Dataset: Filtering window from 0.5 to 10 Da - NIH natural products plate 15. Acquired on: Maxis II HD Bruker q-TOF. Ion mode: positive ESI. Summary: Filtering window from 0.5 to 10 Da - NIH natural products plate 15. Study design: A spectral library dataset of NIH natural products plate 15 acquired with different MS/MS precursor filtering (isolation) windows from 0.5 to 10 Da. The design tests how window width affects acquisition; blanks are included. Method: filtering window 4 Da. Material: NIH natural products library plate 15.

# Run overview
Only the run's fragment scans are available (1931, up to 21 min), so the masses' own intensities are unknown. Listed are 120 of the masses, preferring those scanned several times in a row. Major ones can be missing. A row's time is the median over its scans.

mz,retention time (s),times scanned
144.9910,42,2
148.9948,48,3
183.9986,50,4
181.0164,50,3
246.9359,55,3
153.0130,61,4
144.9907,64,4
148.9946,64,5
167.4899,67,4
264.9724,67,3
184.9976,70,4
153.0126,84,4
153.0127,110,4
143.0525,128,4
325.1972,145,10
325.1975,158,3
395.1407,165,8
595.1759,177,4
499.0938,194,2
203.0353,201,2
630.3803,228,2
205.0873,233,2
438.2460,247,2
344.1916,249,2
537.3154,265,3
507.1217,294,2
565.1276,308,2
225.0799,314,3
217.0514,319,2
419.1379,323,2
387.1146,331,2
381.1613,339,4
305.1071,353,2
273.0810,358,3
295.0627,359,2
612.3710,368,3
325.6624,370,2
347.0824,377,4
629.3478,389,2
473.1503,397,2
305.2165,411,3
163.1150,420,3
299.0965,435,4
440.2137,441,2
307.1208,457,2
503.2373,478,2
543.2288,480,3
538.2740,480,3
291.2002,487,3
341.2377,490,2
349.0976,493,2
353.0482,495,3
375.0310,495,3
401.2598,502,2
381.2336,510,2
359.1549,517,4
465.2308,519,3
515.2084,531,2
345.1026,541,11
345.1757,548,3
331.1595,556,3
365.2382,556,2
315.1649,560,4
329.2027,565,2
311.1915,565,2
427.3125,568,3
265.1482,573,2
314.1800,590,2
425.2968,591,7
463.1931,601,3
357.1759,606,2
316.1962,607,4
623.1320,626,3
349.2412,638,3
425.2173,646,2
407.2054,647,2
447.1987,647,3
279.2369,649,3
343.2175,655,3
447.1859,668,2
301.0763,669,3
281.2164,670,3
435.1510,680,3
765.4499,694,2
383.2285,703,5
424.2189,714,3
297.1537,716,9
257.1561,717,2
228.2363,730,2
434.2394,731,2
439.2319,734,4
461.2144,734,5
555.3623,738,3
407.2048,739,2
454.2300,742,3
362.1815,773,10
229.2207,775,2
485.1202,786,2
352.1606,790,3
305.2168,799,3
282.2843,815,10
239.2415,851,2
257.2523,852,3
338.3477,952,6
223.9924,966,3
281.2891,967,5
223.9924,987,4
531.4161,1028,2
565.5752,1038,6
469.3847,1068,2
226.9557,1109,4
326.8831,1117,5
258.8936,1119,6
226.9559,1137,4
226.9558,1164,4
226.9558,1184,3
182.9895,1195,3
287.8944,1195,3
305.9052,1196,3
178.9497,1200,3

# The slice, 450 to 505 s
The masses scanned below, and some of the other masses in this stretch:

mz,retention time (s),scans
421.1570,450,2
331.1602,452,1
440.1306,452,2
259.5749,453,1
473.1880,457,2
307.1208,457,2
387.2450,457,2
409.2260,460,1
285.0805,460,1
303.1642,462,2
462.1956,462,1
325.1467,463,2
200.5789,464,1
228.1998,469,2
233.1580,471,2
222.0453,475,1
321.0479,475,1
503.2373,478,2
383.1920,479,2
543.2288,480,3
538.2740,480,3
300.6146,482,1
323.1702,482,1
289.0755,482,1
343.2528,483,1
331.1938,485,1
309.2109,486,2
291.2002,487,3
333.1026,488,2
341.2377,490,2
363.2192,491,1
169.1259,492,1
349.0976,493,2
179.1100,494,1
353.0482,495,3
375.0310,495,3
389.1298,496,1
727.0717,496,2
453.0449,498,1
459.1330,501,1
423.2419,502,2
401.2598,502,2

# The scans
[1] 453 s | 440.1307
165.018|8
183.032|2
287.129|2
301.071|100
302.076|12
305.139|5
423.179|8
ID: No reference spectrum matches. Formula candidates: C22H22N3O5S+, score 0.19.

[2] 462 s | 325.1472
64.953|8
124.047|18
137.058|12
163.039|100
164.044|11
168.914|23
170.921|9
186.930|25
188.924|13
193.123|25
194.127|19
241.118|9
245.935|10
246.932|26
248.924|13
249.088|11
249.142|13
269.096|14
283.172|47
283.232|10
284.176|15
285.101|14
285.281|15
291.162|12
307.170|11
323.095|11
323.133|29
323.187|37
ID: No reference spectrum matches. No confident formula.

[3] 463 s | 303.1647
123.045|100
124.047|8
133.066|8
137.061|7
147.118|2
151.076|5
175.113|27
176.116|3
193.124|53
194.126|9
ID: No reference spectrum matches. Formula candidates: C15H27O4S+, score 0.37.

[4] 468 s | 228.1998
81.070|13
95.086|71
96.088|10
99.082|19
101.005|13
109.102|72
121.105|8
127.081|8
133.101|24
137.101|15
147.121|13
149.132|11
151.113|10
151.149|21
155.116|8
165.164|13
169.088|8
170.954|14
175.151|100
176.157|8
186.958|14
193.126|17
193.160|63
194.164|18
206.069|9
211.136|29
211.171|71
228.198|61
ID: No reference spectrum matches. No confident formula.

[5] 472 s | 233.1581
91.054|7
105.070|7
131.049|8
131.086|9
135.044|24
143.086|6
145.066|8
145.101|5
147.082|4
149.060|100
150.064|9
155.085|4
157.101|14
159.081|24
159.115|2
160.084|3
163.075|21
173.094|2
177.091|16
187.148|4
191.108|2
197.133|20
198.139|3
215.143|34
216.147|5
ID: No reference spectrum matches. No confident formula.

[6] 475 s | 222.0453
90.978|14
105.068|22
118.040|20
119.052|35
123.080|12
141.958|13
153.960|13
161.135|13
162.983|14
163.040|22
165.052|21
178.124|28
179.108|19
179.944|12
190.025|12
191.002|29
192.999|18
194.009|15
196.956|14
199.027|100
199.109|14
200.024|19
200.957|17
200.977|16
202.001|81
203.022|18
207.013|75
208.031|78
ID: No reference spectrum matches. No confident formula. Precursor loses CH5N to 191.002.

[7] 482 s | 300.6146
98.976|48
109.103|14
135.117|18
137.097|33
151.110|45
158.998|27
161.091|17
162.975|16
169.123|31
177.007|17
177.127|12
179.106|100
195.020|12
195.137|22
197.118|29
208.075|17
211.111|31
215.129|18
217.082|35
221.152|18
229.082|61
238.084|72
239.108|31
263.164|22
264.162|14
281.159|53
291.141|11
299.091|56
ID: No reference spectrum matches. No confident formula.

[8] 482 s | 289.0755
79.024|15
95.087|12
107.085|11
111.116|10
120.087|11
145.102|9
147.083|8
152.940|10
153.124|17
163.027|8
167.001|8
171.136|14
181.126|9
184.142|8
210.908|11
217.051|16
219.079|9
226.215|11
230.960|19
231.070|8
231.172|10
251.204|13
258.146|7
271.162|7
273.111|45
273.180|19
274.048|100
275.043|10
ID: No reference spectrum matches. No confident formula. Fragments with one fitting formula: 145.102 C11H13+, 111.116 C8H15+, 95.087 C7H11+.

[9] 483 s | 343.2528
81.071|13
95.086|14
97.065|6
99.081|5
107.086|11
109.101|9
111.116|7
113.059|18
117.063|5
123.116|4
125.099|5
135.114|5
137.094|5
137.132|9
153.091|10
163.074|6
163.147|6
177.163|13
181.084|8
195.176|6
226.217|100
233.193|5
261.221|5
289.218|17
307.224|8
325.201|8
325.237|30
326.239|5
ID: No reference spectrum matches. No confident formula. Precursor loses 3 H2O to 289.218. Fragments with one fitting formula: 111.116 C8H15+, 107.086 C8H11+, 95.086 C7H11+, 81.071 C6H9+.

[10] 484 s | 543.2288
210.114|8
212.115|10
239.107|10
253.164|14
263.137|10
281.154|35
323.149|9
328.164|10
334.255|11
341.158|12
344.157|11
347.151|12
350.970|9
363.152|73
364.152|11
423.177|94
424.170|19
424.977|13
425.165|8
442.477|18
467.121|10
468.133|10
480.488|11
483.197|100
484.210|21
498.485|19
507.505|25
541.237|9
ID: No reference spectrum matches. Formula candidates: C33H32N2NaO4+, score 0.54. If right, neutral C33H32N2O4, [M+Na]+. Under C33H32N2NaO4+: fragments: 483.197 C32H28NaO3+, 423.177 C32H23O+, 364.152 C20H23NNaO4+, 363.152 C25H19N2O+, 347.151 C23H20N2Na+, 263.137 C12H20N2NaO3+, 239.107 C16H15O2+, 210.114 C11H16NO3+.

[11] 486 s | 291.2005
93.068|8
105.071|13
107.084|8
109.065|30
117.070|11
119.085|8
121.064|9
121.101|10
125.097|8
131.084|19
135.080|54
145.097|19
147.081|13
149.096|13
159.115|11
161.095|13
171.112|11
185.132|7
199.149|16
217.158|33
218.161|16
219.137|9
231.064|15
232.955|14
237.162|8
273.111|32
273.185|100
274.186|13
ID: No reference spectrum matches. No confident formula.

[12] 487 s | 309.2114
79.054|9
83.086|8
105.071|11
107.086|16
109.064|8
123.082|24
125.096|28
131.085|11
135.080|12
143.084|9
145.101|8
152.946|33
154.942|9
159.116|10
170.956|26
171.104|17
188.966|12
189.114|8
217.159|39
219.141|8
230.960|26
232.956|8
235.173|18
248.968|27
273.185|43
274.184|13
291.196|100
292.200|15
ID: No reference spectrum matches. No confident formula. Fragments with one fitting formula: 107.086 C8H11+, 105.071 C8H9+, 83.086 C6H11+.

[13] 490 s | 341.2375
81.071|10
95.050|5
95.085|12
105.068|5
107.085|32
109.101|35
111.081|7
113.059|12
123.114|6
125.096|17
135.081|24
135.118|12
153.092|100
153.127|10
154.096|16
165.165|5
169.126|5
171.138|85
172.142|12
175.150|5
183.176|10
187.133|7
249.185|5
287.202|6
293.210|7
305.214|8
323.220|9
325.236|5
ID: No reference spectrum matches. No confident formula. Fragments with one fitting formula: 135.118 C10H15+, 95.050 C6H7O+, 81.071 C6H9+.

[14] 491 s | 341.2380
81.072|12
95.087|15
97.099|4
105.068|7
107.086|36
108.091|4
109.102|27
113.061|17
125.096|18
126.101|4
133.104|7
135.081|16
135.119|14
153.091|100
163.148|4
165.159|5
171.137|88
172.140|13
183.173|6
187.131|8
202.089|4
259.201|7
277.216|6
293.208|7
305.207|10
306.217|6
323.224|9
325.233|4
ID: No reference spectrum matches. No confident formula. Fragments with one fitting formula: 113.061 C6H9O2+, 109.102 C8H13+, 107.086 C8H11+.

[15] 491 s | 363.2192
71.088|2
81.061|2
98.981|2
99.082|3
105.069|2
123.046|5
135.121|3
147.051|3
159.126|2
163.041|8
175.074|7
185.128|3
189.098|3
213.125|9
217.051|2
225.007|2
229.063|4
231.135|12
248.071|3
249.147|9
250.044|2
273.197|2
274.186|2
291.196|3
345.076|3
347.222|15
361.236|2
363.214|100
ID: Likely formula C21H30O5 ([M+H]+, ion C21H31O5+).

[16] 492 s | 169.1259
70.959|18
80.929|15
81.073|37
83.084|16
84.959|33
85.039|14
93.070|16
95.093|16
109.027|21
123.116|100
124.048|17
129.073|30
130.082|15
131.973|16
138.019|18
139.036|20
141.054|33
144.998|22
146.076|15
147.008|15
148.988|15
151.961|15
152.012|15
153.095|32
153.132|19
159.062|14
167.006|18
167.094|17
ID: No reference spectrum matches. No confident formula.

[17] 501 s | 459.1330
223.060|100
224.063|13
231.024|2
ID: Ion formula probably C21H24NaO10+. Estimated probability 0.61.
Fragment ions:
  223.060 = C11H11O5+

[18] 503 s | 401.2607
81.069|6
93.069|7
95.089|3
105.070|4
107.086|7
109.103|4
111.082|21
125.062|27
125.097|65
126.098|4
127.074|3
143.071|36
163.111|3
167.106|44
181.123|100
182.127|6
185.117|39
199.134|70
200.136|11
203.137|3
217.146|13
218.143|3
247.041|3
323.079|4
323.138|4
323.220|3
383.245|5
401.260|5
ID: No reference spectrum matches. No confident formula. Fragments with one fitting formula: 111.082 C7H11O+, 107.086 C8H11+.

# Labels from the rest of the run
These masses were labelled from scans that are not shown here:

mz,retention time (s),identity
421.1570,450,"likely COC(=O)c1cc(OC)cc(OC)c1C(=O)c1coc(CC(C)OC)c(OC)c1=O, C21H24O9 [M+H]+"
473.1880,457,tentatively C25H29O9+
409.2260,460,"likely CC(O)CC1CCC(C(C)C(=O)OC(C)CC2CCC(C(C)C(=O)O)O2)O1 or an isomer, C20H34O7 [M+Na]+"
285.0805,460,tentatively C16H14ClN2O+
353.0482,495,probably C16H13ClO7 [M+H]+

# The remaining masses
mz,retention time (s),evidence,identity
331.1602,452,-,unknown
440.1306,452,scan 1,unknown
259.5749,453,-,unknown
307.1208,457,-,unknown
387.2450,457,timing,probably [M+H]+ of the molecule that gives 409.2260 (C20H34O7)
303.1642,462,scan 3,unknown
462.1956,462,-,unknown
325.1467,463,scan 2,unknown
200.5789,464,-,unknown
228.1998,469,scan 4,unknown
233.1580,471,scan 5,unknown
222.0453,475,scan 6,unknown
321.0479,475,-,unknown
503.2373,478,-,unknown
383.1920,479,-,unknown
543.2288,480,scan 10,unknown
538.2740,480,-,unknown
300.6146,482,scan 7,unknown
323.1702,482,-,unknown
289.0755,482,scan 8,unknown
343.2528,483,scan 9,unknown
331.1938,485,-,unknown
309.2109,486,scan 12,unknown
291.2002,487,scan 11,unknown
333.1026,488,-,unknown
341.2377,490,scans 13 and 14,unknown
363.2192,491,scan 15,probably C21H30O5 [M+H]+
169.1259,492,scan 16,unknown
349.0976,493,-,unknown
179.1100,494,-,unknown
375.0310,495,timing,probably [M+Na]+ of the molecule that gives 353.0482 (C16H13ClO7)
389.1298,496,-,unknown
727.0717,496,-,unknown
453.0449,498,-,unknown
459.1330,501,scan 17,tentatively C21H24NaO10+
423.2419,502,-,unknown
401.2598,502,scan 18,unknown

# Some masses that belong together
- At 460 s, 2 masses probably come from one molecule, likely CC(O)CC1CCC(C(C)C(=O)OC(C)CC2CCC(C(C)C(=O)O)O2)O1 or an isomer (C20H34O7): 409.2260 [M+Na]+ and 387.2450 [M+H]+.
- At 495 s, 2 masses probably come from one molecule, C16H13ClO7: 353.0482 [M+H]+ and 375.0310 [M+Na]+.